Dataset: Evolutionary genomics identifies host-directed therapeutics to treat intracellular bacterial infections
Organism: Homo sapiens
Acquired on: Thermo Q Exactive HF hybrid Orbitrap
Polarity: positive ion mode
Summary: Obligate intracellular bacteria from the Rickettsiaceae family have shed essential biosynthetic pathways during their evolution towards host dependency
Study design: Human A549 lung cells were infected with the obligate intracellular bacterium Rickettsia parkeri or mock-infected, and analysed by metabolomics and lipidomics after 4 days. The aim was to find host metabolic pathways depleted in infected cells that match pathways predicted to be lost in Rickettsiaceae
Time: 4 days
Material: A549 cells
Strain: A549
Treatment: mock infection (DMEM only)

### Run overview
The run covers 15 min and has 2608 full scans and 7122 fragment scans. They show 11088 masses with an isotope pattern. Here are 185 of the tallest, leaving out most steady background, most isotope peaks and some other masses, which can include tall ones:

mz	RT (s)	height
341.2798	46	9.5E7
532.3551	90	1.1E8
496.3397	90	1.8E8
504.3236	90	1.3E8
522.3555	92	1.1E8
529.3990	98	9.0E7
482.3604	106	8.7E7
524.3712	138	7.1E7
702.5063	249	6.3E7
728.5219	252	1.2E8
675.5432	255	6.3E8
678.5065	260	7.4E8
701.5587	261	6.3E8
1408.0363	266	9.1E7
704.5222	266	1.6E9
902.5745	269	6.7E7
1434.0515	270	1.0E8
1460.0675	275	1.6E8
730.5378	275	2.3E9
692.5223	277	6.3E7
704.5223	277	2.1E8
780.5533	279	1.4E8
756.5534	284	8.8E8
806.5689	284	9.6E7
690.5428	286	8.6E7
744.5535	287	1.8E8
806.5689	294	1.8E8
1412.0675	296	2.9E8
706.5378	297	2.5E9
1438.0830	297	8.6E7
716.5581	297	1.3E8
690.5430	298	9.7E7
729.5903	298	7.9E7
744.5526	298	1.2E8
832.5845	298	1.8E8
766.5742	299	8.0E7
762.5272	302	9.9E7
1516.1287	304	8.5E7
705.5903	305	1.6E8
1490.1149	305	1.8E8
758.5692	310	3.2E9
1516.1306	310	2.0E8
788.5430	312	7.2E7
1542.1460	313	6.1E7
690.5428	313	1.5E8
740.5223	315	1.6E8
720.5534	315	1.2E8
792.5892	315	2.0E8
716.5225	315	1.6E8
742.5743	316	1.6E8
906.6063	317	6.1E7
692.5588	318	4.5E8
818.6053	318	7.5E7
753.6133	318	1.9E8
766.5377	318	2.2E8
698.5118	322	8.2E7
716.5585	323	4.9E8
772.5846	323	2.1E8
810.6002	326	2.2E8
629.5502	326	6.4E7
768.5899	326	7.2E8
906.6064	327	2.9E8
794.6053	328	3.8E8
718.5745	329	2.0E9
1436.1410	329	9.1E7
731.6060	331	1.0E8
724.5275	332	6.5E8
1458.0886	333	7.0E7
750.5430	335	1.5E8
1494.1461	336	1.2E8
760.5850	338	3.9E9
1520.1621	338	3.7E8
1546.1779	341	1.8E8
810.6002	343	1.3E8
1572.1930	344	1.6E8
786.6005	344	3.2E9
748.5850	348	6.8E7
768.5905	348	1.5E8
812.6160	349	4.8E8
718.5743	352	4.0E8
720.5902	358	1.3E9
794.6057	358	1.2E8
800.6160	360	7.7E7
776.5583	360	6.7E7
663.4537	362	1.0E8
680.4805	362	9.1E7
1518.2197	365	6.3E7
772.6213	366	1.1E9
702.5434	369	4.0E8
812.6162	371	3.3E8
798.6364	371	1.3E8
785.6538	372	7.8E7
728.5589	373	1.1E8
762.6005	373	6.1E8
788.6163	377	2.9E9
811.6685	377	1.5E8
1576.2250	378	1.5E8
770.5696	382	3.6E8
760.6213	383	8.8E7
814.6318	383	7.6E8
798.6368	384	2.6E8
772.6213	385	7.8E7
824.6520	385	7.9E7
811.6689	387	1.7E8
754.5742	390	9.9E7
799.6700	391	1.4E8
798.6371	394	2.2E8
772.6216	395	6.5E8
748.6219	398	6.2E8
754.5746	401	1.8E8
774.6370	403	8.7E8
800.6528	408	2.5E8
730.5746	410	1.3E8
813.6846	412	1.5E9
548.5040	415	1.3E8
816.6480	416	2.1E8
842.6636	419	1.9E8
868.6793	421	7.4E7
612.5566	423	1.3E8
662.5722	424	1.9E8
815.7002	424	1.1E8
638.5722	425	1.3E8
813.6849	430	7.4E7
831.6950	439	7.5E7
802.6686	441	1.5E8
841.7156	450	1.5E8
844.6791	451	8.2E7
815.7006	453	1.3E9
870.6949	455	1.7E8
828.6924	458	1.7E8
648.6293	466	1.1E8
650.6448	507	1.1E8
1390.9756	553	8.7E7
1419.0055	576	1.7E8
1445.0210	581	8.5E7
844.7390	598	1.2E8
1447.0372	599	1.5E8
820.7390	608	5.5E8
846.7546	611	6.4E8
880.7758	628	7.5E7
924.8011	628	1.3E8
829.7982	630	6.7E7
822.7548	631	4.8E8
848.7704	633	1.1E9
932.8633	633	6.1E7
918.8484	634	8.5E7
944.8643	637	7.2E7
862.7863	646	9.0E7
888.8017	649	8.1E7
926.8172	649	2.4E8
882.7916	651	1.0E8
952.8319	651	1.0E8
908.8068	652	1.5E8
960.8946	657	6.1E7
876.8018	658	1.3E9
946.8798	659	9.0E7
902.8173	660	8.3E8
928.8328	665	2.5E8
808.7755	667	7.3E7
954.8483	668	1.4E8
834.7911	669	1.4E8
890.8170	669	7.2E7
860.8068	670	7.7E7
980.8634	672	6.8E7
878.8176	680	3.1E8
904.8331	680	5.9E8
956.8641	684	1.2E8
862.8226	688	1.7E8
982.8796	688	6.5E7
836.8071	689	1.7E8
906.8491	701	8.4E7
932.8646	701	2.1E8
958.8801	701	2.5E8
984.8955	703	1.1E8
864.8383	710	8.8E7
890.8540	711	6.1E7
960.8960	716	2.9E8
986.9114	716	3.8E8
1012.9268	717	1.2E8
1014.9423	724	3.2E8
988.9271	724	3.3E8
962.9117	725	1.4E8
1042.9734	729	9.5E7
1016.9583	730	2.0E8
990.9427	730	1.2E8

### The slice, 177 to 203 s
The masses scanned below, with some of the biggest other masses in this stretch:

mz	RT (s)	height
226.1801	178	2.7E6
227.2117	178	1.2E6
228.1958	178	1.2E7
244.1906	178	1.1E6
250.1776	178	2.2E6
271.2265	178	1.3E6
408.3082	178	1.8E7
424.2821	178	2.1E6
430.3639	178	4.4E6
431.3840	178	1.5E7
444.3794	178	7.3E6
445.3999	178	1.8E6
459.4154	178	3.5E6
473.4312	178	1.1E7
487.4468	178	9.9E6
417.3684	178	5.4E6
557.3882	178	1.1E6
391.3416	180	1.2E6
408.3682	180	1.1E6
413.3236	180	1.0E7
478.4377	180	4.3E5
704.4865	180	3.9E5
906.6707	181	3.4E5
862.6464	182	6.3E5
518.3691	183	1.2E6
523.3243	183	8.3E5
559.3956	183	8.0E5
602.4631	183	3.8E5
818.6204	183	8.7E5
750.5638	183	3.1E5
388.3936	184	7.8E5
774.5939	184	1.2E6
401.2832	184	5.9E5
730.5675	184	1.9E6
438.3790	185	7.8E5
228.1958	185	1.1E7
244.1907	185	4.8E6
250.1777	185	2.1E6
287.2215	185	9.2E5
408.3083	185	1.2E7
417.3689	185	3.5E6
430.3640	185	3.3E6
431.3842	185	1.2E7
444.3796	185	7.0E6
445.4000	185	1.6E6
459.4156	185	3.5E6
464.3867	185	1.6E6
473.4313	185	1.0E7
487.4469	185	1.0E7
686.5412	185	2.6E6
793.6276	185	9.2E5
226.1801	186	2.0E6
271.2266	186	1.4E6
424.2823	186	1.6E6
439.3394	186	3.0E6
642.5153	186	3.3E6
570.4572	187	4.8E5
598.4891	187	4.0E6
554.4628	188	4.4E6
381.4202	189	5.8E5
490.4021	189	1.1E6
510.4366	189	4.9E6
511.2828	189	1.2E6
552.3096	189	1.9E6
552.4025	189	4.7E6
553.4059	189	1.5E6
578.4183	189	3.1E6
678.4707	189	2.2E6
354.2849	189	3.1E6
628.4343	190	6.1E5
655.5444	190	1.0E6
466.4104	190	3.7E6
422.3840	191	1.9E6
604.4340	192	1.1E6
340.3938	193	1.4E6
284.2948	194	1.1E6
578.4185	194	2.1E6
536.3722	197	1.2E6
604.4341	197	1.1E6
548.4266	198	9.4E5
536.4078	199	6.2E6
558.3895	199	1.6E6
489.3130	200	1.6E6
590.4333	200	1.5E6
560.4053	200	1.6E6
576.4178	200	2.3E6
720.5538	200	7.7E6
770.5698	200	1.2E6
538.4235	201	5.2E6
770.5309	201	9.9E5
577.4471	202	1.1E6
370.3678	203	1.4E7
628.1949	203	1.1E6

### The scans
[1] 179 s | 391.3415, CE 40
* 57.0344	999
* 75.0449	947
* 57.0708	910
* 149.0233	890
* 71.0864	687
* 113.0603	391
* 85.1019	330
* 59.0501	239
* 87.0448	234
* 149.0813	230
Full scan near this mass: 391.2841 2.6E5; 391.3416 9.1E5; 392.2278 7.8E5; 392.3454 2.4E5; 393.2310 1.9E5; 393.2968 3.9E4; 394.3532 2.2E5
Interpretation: [M+H]+ of C22H46O5; a weak lead is 3-(3-hexadecoxy-2-hydroxypropoxy)propane-1,2-diol, CCCCCCCCCCCCCCCCOCC(O)COCC(O)CO or something close to it. Likely class: Glycerolipids.
Peak formulas, by exact mass: 57.0344: C3H5O+; 57.0708: C4H9+; 59.0501: C3H7O+; 71.0864: C5H11+; 75.0449: C3H7O2+; 85.1019: C6H13+; 87.0448: C4H7O2+; 113.0603: C6H9O2+; 149.0813: C6H13O4+
Possible structures for C22H46O5 [M+H]+ (probability): 3-(3-hexadecoxy-2-hydroxypropoxy)propane-1,2-diol, CCCCCCCCCCCCCCCCOCC(O)COCC(O)CO: 0.22; CC(C)CCCC(C)CCCC(C)CCCOCC(O)COCC(O)CO: 0.14; not listed: 0.64

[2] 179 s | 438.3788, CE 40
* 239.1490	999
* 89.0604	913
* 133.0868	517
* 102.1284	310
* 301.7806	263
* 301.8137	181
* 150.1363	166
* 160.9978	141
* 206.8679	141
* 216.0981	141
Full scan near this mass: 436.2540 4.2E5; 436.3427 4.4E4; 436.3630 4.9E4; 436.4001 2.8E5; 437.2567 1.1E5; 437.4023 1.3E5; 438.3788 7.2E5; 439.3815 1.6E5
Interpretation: Ion formula probably C23H52NO6+. This scan alone may not settle the call.

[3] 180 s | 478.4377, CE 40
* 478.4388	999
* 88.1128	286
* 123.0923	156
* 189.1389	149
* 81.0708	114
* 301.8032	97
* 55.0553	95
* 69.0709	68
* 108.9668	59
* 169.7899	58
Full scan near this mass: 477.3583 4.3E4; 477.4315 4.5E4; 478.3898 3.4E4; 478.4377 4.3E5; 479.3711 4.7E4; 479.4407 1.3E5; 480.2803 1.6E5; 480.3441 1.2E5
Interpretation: Small ions: 123.0923 C7H11N2+, 88.1128 C5H14N+, 81.0708 C6H9+.

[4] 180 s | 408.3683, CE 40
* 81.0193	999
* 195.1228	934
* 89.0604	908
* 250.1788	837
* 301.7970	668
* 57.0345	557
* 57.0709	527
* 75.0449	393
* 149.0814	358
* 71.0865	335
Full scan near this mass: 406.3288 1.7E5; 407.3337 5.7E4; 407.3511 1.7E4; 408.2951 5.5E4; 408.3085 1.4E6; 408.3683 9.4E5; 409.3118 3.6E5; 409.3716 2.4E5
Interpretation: Ion C22H50NO5+, likely [M+NH4]+ of C22H46O5; structure open. This scan alone may not settle the call. The spectrum may be mixed.
Peak formulas, by exact mass: 57.0345: C3H5O+; 57.0709: C4H9+; 71.0865: C5H11+; 75.0449: C3H7O2+; 149.0814: C6H13O4+
Possible structures for C22H46O5 [M+NH4]+ (probability): 2-[2-[2-(2-tetradecoxyethoxy)ethoxy]ethoxy]ethanol, CCCCCCCCCCCCCCOCCOCCOCCOCCO: 0.24; not listed: 0.76

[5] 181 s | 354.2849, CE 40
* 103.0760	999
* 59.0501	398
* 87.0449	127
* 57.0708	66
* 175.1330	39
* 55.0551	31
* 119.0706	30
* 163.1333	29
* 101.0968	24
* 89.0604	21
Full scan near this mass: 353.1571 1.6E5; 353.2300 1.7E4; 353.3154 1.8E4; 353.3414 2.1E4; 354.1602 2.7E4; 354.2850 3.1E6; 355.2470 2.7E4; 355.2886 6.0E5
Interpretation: Ion C17H40NO6+, likely [M+NH4]+ of C17H36O6; structure open. Likely class: Organooxygen compounds.
Peak formulas, by exact mass: 57.0708: C4H9+; 59.0501: C3H7O+; 87.0449: C4H7O2+; 103.0760: C5H11O2+
Possible structures for C17H36O6 [M+NH4]+ (probability): CCCCOCCOCCOCOCCOCCOCCCC: 0.38; not listed: 0.62

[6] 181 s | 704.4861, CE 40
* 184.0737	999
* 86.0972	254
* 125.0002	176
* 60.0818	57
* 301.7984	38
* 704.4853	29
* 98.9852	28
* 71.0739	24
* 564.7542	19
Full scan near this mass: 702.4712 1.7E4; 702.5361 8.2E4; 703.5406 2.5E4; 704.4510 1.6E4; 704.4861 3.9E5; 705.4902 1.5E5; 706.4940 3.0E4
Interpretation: Formula candidates: C37H71NO9P+, score 0.81. The first would be C37H70NO9P as [M+H]+. Under C37H71NO9P+: fragments: 184.0737 C5H15NO4P+, 125.0002 C2H6O4P+, 86.0972 C5H12N+, 60.0818 C3H10N+.

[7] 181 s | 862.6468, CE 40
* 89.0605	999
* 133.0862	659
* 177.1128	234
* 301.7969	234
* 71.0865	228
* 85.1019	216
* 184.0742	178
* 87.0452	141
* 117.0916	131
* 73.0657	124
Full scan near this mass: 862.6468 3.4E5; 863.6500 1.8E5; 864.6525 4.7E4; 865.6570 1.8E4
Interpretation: [M+NH4]+ of C43H88O15; a weak lead is CCCCCCCCCCCCCCCOCCOCCOCCOCCOCCOCCOCCOCCOCCOCCOCCOCCOCCOCCO or something close to it. Likely class: Organooxygen compounds.
Peak formulas, by exact mass: 71.0865: C5H11+; 73.0657: C4H9O+; 85.1019: C6H13+; 87.0452: C4H7O2+; 89.0605: C4H9O2+; 117.0916: C6H13O2+; 133.0862: C6H13O3+; 177.1128: C8H17O4+

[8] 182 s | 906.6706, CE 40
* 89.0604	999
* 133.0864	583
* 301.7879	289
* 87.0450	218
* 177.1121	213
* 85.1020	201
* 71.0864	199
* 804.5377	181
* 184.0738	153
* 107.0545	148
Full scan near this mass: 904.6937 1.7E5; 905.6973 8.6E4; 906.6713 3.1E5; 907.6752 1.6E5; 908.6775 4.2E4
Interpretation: Ion C45H96NO16+, likely [M+NH4]+ of C45H92O16; structure open.
Peak formulas, by exact mass: 71.0864: C5H11+; 85.1020: C6H13+; 87.0450: C4H7O2+; 89.0604: C4H9O2+; 133.0864: C6H13O3+
Possible structures for C45H92O16 [M+NH4]+ (probability): CCCCCCCCCCCCCCCOCCOCCOCCOCCOCCOCCOCCOCCOCCOCCOCCOCCOCCOCCOCCO: 0.48; not listed: 0.52

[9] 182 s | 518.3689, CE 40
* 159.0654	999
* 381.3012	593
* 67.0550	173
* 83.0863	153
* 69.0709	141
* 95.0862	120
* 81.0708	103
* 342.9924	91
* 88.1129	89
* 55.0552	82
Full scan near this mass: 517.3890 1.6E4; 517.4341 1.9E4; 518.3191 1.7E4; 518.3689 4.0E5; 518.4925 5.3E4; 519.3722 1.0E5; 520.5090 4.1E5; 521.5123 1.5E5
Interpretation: Ion C27H52NO8+, likely [M+NH4]+ of C27H48O8; structure open.
Peak formulas, by exact mass: 55.0552: C4H7+; 67.0550: C5H7+; 69.0709: C5H9+; 81.0708: C6H9+; 83.0863: C6H11+; 95.0862: C7H11+; 159.0654: C7H11O4+; 381.3012: C23H41O4+
Possible structures for C27H48O8 [M+NH4]+ (probability): 2,3-diacetyloxypropyl 12-acetyloxyoctadecanoate, CCCCCCC(CCCCCCCCCCC(=O)OCC(COC(C)=O)OC(C)=O)OC(C)=O: 0.45; 1,3-diacetyloxypropan-2-yl 12-acetyloxyoctadecanoate, CCCCCCC(CCCCCCCCCCC(=O)OC(COC(C)=O)COC(C)=O)OC(C)=O: 0.07; CCCCCCCC(CCCCCCCCCC(=O)OCC(COC(C)=O)OC(C)=O)OC(C)=O: 0.06; 2,3-diacetyloxypropyl 9-acetyloxyoctadecanoate, CCCCCCCCCC(CCCCCCCC(=O)OCC(COC(C)=O)OC(C)=O)OC(C)=O: 0.04; 1,3-diacetyloxypropan-2-yl 10-acetyloxyoctadecanoate, CCCCCCCCC(CCCCCCCCC(=O)OC(COC(C)=O)COC(C)=O)OC(C)=O: 0.03; not listed: 0.35

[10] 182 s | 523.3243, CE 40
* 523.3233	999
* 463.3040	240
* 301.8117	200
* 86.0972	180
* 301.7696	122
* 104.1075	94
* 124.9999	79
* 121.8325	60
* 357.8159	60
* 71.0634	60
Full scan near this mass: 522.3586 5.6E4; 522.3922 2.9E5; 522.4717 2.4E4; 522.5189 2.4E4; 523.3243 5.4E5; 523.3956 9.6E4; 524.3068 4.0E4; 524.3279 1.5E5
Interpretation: Comes out with scan 9, and the two masses fit one molecule, C27H48O8, as [M+NH4]+ there and [M+Na]+ here. Going by this scan only: Small ions: 104.1075 C5H14NO+, 86.0972 C5H12N+.

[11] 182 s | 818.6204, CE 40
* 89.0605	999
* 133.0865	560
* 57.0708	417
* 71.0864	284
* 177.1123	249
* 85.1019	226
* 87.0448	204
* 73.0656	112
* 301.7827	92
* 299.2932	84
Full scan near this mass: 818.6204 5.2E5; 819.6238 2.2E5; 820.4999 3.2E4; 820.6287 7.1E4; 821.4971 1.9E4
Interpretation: [M+NH4]+ of C41H84O14; a weak lead is CCCCCCCCCCCCCCCOCCOCCOCCOCCOCCOCCOCCOCCOCCOCCOCCOCCOCCO or something close to it. Likely class: Organooxygen compounds.
Peak formulas, by exact mass: 57.0708: C4H9+; 71.0864: C5H11+; 73.0656: C4H9O+; 85.1019: C6H13+; 87.0448: C4H7O2+; 89.0605: C4H9O2+; 133.0865: C6H13O3+; 177.1123: C8H17O4+

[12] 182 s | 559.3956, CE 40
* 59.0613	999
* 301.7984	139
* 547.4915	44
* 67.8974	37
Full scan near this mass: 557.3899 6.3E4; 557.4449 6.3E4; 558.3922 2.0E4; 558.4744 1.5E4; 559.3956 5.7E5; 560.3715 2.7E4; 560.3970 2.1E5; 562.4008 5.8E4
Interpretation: Ion formula probably C29H55N2O8+. Another ion of the same compound would help confirm this.
Peak formulas, by exact mass: 59.0613: C2H7N2+

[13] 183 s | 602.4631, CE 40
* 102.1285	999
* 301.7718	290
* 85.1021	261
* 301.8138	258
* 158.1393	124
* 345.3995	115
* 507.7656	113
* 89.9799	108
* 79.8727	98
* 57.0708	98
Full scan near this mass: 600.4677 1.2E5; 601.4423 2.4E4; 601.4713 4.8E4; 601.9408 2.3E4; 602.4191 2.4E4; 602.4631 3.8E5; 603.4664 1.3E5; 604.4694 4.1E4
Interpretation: Small ions: 102.1285 C6H16N+, 85.1021 C6H13+, 57.0708 C4H9+. Formula candidates: C33H64NO8+, score 0.36.

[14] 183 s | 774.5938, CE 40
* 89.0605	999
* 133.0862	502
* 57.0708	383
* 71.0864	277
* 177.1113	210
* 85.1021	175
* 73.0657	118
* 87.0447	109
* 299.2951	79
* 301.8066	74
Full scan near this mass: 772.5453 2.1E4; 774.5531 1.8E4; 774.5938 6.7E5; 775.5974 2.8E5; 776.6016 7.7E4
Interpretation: [M+NH4]+ of C39H80O13; a weak lead is CCCCCCCCCCCCCCCOCCOCCOCCOCCOCCOCCOCCOCCOCCOCCOCCOCCO or something close to it. Likely class: Organooxygen compounds.
Peak formulas, by exact mass: 57.0708: C4H9+; 71.0864: C5H11+; 73.0657: C4H9O+; 85.1021: C6H13+; 87.0447: C4H7O2+; 89.0605: C4H9O2+; 133.0862: C6H13O3+

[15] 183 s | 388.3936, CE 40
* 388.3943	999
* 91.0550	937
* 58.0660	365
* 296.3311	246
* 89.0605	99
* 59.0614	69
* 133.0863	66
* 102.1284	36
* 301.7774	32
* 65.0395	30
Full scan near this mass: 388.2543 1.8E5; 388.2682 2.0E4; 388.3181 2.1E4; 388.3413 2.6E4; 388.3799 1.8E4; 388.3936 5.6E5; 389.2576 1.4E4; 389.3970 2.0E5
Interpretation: [M]+ of C27H50N: N-Benzyldimethylstearyl ammonium, CCCCCCCCCCCCCCCCCC[N+](C)(C)Cc1ccccc1, or an isomer much like it. Likely class: Benzene and substituted derivatives. This scan alone may not settle the call.
Peak formulas, by exact mass: 58.0660: C3H8N+; 91.0550: C7H7+; 388.3943: C27H50N+ (precursor)

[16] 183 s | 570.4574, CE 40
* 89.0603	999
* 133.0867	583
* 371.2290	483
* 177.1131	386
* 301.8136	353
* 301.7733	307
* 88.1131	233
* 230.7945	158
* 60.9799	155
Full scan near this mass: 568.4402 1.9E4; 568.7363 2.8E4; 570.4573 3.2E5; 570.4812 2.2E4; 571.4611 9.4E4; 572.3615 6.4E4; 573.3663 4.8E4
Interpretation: The ion is C29H64NO9+. Likely class: Organooxygen compounds.
Peak formulas, by exact mass: 89.0603: C4H9O2+; 133.0867: C6H13O3+; 177.1131: C8H17O4+; 371.2290: C16H35O9+

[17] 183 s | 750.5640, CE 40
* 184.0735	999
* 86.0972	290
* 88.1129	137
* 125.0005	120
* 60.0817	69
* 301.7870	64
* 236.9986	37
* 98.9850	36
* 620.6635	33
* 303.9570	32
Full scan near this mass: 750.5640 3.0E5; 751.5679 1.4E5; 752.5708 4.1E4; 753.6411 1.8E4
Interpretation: The ion is C40H81NO9P+. Likely class: Glycerophospholipids.
Peak formulas, by exact mass: 60.0817: C3H10N+; 86.0972: C5H12N+; 88.1129: C5H14N+; 125.0005: C2H6O4P+; 184.0735: C5H15NO4P+

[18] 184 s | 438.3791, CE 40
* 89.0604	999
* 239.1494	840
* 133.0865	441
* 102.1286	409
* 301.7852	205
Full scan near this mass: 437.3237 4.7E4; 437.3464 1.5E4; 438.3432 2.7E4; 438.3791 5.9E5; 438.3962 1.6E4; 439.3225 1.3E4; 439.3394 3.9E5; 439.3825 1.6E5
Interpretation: The ion is C23H52NO6+. Likely class: Organooxygen compounds.
Peak formulas, by exact mass: 239.1494: C10H23O6+

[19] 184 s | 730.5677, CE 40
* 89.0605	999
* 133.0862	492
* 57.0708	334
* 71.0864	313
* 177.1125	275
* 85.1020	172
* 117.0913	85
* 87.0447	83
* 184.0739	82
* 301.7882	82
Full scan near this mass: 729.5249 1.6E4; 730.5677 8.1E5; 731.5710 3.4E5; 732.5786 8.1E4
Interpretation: Ion formula probably C37H80NO12+.
Peak formulas, by exact mass: 57.0708: C4H9+; 71.0864: C5H11+; 85.1020: C6H13+; 87.0447: C4H7O2+; 89.0605: C4H9O2+; 117.0913: C6H13O2+; 133.0862: C6H13O3+; 177.1125: C8H17O4+
Possible structures for C37H76O12 [M+NH4]+ (probability): CCCCCCCCCCCCCCCOCCOCCOCCOCCOCCOCCOCCOCCOCCOCCOCCO: 0.50; not listed: 0.50

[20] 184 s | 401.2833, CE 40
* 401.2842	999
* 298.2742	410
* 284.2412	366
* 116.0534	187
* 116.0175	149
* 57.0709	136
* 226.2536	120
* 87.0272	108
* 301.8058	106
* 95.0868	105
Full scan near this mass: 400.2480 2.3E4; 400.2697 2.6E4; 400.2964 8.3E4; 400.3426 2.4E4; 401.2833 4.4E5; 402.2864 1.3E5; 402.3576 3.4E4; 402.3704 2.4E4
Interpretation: Unassigned.

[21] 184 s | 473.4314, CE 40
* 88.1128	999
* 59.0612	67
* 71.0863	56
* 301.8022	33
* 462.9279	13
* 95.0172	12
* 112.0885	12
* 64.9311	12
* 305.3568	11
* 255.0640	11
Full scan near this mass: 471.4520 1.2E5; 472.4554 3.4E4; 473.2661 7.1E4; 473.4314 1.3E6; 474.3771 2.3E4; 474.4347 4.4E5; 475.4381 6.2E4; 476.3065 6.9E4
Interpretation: Formula candidates: C27H57N2O4+, score 0.82. Under C27H57N2O4+: peaks explained: 88.1128 C5H14N+, 71.0863 C5H11+, 59.0612 C2H7N2+.

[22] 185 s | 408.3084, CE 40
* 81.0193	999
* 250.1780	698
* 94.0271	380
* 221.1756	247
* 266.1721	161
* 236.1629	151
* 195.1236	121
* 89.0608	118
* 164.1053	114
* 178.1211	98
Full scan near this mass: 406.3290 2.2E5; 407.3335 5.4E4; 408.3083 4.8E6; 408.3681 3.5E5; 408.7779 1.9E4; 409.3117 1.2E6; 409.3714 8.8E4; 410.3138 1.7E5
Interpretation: Ion formula probably C22H43NNaO4+. Another ion of the same compound would help confirm this.
Peak formulas, by exact mass: 94.0271: C3H5NNaO+; 164.1053: C8H15NNaO+; 178.1211: C9H17NNaO+; 221.1756: C11H25O4+; 236.1629: C12H23NNaO2+

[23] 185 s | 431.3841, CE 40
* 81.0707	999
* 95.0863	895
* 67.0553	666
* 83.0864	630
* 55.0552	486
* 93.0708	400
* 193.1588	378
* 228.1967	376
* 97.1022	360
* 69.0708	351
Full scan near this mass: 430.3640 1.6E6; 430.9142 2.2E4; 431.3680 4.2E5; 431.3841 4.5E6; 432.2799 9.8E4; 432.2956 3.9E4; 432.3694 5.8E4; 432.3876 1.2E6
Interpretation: Small ions: 97.1022 C7H13+, 95.0863 C7H11+, 93.0708 C7H9+, 83.0864 C6H11+, 81.0707 C6H9+, 69.0708 C5H9+.

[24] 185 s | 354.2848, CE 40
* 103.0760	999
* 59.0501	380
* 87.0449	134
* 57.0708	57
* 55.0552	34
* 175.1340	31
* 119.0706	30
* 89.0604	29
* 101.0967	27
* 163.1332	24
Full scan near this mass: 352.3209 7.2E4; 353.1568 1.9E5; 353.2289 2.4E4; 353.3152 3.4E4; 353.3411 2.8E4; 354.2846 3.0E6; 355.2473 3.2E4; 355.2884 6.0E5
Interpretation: Ion C17H40NO6+, likely [M+NH4]+ of C17H36O6; structure open. Likely class: Organooxygen compounds.
Peak formulas, by exact mass: 57.0708: C4H9+; 59.0501: C3H7O+; 87.0449: C4H7O2+; 103.0760: C5H11O2+
Possible structures for C17H36O6 [M+NH4]+ (probability): CCCCOCCOCCOCOCCOCCOCCCC: 0.38; not listed: 0.62

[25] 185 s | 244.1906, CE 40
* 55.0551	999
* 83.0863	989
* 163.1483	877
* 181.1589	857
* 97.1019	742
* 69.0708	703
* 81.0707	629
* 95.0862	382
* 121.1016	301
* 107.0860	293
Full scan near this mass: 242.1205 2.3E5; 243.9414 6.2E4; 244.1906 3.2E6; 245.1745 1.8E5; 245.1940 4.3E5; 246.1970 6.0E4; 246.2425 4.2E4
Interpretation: The ion is C13H26NO3+.
Peak formulas, by exact mass: 55.0551: C4H7+; 69.0708: C5H9+; 81.0707: C6H9+; 83.0863: C6H11+; 95.0862: C7H11+; 97.1019: C7H13+; 107.0860: C8H11+; 121.1016: C9H13+; 163.1483: C12H19+; 181.1589: C12H21O+ loss of CH5NO2
Possible structures for C13H25NO3 [M+H]+ (probability): 13-amino-13-oxotridecanoic acid, NC(=O)CCCCCCCCCCCC(=O)O (in silico): 0.11; not listed: 0.89

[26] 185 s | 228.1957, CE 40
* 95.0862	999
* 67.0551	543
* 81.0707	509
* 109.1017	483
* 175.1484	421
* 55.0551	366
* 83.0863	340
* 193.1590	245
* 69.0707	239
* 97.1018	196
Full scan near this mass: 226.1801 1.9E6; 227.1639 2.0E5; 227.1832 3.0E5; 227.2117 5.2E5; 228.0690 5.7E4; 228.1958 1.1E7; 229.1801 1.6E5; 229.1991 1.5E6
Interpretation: The ion is C13H26NO2+.
Peak formulas, by exact mass: 55.0551: C4H7+; 67.0551: C5H7+; 69.0707: C5H9+; 81.0707: C6H9+; 83.0863: C6H11+; 95.0862: C7H11+; 97.1018: C7H13+; 109.1017: C8H13+; 175.1484: C13H19+ loss of 2 H2O + NH3; 193.1590: C13H21O+ loss of H2O + NH3

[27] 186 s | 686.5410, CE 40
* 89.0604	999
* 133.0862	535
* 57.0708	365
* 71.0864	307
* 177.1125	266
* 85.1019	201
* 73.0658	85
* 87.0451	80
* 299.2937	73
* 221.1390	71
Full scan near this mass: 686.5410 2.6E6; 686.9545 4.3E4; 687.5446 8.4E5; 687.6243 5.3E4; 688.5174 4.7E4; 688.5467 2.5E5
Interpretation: [M+NH4]+ of C35H72O11; a weak lead is CCCCCCCCCCCCCCCOCCOCCOCCOCCOCCOCCOCCOCCOCCOCCO or something close to it. Likely class: Organooxygen compounds.
Peak formulas, by exact mass: 57.0708: C4H9+; 71.0864: C5H11+; 73.0658: C4H9O+; 85.1019: C6H13+; 87.0451: C4H7O2+; 89.0604: C4H9O2+; 133.0862: C6H13O3+; 177.1125: C8H17O4+; 221.1390: C10H21O5+
Possible structures for C35H72O11 [M+NH4]+ (probability): CCCCCCCCCCCCCCCOCCOCCOCCOCCOCCOCCOCCOCCOCCOCCO: 0.40; not listed: 0.60

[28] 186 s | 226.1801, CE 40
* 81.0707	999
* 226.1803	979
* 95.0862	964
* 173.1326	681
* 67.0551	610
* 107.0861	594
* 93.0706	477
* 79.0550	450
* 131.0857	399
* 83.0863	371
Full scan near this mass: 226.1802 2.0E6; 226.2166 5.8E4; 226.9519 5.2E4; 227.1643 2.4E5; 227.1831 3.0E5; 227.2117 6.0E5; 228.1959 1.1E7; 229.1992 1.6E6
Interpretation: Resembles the [M+H-H2O]+ spectrum of Brassylic acid (O=C(O)CCCCCCCCCCCC(=O)O, m/z 227.1642); the precursor differs by +HN -O. 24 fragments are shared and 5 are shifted. That gives C13H24NO2+. The scaffold is a hypothesis.
Peak formulas, by exact mass: 79.0550: C6H7+; 81.0707: C6H9+; 83.0863: C6H11+; 93.0706: C7H9+; 95.0862: C7H11+; 107.0861: C8H11+; 131.0857: C10H11+; 173.1326: C13H17+ loss of 2 H2O + NH3; 226.1803: C13H24NO2+ (precursor)

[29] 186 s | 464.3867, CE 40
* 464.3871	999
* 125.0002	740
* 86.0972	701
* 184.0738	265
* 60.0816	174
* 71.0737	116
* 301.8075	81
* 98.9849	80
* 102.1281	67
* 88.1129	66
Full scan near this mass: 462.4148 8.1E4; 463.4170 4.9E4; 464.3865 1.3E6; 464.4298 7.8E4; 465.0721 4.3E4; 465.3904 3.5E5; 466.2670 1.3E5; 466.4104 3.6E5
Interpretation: The ion is C25H55NO4P+.
Peak formulas, by exact mass: 60.0816: C3H10N+; 86.0972: C5H12N+; 88.1129: C5H14N+; 98.9849: H4O4P+; 102.1281: C6H16N+; 125.0002: C2H6O4P+; 184.0738: C5H15NO4P+; 464.3871: C25H55NO4P+ (precursor)

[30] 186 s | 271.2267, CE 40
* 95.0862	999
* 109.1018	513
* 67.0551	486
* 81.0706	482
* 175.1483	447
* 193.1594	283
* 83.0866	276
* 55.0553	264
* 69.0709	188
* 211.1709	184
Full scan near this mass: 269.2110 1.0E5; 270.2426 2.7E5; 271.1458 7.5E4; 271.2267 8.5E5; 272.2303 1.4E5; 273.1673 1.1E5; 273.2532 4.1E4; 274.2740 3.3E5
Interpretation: The ion is C16H31O3+.
Peak formulas, by exact mass: 55.0553: C4H7+; 67.0551: C5H7+; 69.0709: C5H9+; 81.0706: C6H9+; 83.0866: C6H11+; 95.0862: C7H11+; 109.1018: C8H13+; 175.1483: C13H19+; 193.1594: C13H21O+; 211.1709: C13H23O2+ loss of C3H8O

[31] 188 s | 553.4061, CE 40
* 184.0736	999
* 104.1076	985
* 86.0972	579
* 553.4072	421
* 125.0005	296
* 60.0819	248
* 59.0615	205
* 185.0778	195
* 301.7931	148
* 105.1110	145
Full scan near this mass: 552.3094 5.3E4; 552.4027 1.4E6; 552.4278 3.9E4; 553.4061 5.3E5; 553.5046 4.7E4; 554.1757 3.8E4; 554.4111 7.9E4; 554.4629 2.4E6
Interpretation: Likely the lipid PC O-20:0 (C28H58NO7P, [M+H]+). The selected precursor is its M+1 isotope peak.

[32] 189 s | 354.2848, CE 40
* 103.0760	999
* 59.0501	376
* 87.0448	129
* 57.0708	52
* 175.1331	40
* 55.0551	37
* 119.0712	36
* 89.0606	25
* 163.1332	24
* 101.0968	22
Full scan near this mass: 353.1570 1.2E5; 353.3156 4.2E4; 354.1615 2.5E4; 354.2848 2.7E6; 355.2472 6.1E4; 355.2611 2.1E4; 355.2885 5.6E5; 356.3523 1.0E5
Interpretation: Ion C17H40NO6+, likely [M+NH4]+ of C17H36O6; structure open. Likely class: Organooxygen compounds.
Peak formulas, by exact mass: 57.0708: C4H9+; 59.0501: C3H7O+; 87.0448: C4H7O2+; 103.0760: C5H11O2+; 175.1331: C9H19O3+
Possible structures for C17H36O6 [M+NH4]+ (probability): CCCCOCCOCCOCOCCOCCOCCCC: 0.38; not listed: 0.62

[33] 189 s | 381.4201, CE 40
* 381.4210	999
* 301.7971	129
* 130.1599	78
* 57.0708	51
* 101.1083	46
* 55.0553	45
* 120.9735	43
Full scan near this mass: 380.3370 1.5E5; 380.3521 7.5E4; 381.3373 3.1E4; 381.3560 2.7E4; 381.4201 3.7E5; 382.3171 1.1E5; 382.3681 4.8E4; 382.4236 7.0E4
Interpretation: Ion C25H53N2+, likely [M+H]+ of C25H52N2; structure open. Likely class: Organonitrogen compounds. This scan alone may not settle the call.
Peak formulas, by exact mass: 55.0553: C4H7+; 57.0708: C4H9+; 101.1083: C5H13N2+; 130.1599: C8H20N+; 381.4210: C25H53N2+ (precursor)

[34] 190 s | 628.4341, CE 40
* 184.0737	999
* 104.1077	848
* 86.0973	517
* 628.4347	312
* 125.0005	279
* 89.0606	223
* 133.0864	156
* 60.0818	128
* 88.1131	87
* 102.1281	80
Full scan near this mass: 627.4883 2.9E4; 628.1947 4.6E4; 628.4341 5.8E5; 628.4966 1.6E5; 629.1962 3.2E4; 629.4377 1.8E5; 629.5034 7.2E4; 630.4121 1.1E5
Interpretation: Tentatively the lipid LPC 26:4 (C34H62NO7P, [M+H]+).
Peak formulas, by exact mass: 60.0818: C3H10N+; 86.0973: C5H12N+; 88.1131: C5H14N+; 102.1281: C6H16N+; 104.1077: C5H14NO+; 125.0005: C2H6O4P+; 184.0737: C5H15NO4P+; 628.4347: C34H63NO7P+ (precursor)

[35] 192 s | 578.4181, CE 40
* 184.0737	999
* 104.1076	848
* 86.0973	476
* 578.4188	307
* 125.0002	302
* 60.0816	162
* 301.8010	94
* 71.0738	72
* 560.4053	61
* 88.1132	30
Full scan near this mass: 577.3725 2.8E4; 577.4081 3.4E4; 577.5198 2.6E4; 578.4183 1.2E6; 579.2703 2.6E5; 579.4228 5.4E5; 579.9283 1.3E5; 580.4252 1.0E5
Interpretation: [M+H]+ of LPC 22:1, C30H60NO7P (rule-based lipid annotation).
Peak formulas, by exact mass: 60.0816: C3H10N+; 86.0973: C5H12N+; 104.1076: C5H14NO+; 125.0002: C2H6O4P+; 184.0737: C5H15NO4P+; 578.4188: C30H61NO7P+ (precursor)

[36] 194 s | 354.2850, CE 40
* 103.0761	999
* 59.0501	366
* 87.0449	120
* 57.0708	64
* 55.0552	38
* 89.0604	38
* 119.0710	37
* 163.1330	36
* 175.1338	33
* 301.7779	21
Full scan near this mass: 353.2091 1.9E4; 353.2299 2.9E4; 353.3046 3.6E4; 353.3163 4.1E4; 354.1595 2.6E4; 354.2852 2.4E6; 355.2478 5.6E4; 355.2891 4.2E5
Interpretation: Ion C17H40NO6+, likely [M+NH4]+ of C17H36O6; structure open. Likely class: Organooxygen compounds.
Peak formulas, by exact mass: 57.0708: C4H9+; 59.0501: C3H7O+; 87.0449: C4H7O2+; 103.0761: C5H11O2+
Possible structures for C17H36O6 [M+NH4]+ (probability): CCCCOCCOCCOCOCCOCCOCCCC: 0.38; not listed: 0.62

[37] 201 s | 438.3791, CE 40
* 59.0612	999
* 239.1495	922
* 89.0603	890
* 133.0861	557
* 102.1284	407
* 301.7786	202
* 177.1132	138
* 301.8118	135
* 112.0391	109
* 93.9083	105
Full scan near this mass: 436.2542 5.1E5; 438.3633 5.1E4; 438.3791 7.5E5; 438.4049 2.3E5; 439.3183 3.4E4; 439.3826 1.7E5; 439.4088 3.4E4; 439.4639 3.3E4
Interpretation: The ion is C23H52NO6+. Likely class: Organooxygen compounds.
Peak formulas, by exact mass: 239.1495: C10H23O6+

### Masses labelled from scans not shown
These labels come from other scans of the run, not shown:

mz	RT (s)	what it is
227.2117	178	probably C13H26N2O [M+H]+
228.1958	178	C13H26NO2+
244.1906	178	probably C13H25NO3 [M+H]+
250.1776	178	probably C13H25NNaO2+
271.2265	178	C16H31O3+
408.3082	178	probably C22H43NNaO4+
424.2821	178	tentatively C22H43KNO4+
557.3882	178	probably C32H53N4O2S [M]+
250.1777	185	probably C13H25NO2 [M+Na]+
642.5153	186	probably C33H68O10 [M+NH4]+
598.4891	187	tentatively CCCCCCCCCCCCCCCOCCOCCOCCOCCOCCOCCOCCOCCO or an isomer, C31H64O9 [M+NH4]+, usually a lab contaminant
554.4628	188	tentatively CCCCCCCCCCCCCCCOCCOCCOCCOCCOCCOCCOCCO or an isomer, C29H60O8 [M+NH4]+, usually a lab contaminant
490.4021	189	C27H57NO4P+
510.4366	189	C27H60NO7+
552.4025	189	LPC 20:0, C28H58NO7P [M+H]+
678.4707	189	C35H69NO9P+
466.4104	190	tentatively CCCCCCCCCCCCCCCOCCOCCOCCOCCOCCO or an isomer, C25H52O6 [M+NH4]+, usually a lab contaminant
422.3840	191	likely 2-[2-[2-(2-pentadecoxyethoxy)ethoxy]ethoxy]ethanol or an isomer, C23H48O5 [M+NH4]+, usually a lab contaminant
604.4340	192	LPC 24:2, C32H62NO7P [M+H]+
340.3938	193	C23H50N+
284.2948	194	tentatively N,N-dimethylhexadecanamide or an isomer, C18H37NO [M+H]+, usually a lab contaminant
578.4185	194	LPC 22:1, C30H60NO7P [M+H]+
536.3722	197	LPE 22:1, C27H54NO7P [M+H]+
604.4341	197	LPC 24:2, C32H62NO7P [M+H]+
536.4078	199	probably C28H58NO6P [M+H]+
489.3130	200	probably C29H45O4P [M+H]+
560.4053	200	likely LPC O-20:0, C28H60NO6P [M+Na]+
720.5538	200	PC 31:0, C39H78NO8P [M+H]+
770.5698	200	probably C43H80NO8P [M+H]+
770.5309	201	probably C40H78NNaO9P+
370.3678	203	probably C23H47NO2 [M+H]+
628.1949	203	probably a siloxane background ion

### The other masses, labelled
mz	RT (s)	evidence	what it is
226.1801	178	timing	probably [M+H-H2O]+ of the molecule that gives 244.1906 (C13H25NO3)
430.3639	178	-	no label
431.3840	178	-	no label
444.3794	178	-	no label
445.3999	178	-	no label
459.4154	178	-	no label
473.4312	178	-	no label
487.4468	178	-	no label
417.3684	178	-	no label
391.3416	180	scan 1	tentatively 3-(3-hexadecoxy-2-hydroxypropoxy)propane-1,2-diol or an isomer, C22H46O5 [M+H]+, usually a lab contaminant
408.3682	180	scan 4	probably C22H46O5 [M+NH4]+ (the spectrum may be mixed)
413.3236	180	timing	probably [M+Na]+ of the molecule that gives 391.3416 (C22H46O5), usually a lab contaminant
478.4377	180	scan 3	no label
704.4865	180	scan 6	no label
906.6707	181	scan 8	probably C45H92O16 [M+NH4]+
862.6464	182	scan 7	tentatively CCCCCCCCCCCCCCCOCCOCCOCCOCCOCCOCCOCCOCCOCCOCCOCCOCCOCCOCCO or an isomer, C43H88O15 [M+NH4]+, usually a lab contaminant
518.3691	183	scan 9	probably C27H48O8 [M+NH4]+
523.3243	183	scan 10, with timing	probably [M+Na]+ of the molecule that gives 518.3691 (C27H48O8)
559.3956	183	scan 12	tentatively C29H55N2O8+
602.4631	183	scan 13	no label
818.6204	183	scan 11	tentatively CCCCCCCCCCCCCCCOCCOCCOCCOCCOCCOCCOCCOCCOCCOCCOCCOCCOCCO or an isomer, C41H84O14 [M+NH4]+, usually a lab contaminant
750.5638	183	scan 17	C40H81NO9P+
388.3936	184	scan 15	likely N-Benzyldimethylstearyl ammonium or an isomer, C27H50N [M]+, usually a lab contaminant
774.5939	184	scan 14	tentatively CCCCCCCCCCCCCCCOCCOCCOCCOCCOCCOCCOCCOCCOCCOCCOCCOCCO or an isomer, C39H80O13 [M+NH4]+, usually a lab contaminant
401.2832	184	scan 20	no label
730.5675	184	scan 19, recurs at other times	tentatively C37H80NO12+ (perhaps background, or a peak's tail)
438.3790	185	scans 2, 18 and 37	tentatively C23H52NO6+
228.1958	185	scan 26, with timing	probably [M+H]+ of the molecule that gives 250.1777 (C13H25NO2)
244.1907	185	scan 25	C13H26NO3+
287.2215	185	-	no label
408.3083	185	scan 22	tentatively C22H43NNaO4+, which with 424.2823 and 793.6276 fits [M+Na]+ of C22H43NO4
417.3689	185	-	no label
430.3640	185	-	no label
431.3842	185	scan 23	no label
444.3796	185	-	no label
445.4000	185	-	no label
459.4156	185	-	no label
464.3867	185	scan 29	C25H55NO4P+
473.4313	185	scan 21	no label
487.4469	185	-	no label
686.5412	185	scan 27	tentatively CCCCCCCCCCCCCCCOCCOCCOCCOCCOCCOCCOCCOCCOCCOCCO or an isomer, C35H72O11 [M+NH4]+, usually a lab contaminant
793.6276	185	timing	probably [2M+Na]+ of the molecule that gives 408.3083 (tentatively C22H43NO4)
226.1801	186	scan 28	C13H24NO2+
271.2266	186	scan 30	C16H31O3+
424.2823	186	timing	probably [M+K]+ of the molecule that gives 408.3083 (tentatively C22H43NO4)
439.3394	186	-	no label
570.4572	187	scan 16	C29H64NO9+
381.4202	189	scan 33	probably C25H52N2 [M+H]+
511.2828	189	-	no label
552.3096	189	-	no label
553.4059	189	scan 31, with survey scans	probably an isotope peak of 552.4025
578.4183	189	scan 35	LPC 22:1, C30H60NO7P [M+H]+
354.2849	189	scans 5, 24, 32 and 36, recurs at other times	probably C17H36O6 [M+NH4]+ (perhaps background, or a peak's tail)
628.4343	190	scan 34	tentatively LPC 26:4, C34H62NO7P [M+H]+
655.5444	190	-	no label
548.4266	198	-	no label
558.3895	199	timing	probably [M+Na]+ of the molecule that gives 536.4078 (C28H58NO6P)
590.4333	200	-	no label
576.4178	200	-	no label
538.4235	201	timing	probably [M+H]+ of the molecule that gives 560.4053 (likely LPC O-20:0)
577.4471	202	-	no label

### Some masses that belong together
- At 178 s, 2 masses probably come from one molecule, C13H25NO3: 244.1906 [M+H]+ and 226.1801 [M+H-H2O]+.
- At 180 s, 2 masses probably come from one molecule, tentatively 3-(3-hexadecoxy-2-hydroxypropoxy)propane-1,2-diol or an isomer (C22H46O5), usually a lab contaminant: 391.3416 [M+H]+ and 413.3236 [M+Na]+.
- At 183 s, 2 masses probably come from one molecule, C27H48O8: 518.3691 [M+NH4]+ and 523.3243 [M+Na]+.
- At 185 s, 2 masses probably come from one molecule, C13H25NO2: 250.1777 [M+Na]+ and 228.1958 [M+H]+.
- At 185 s, 3 masses probably come from one molecule, C22H43NO4: 408.3083 [M+Na]+, 424.2823 [M+K]+ and 793.6276 [2M+Na]+.
- At 199 s, 2 masses probably come from one molecule, C28H58NO6P: 536.4078 [M+H]+ and 558.3895 [M+Na]+.
- At 200 s, 2 masses probably come from one molecule, likely LPC O-20:0 (C28H60NO6P): 560.4053 [M+Na]+ and 538.4235 [M+H]+.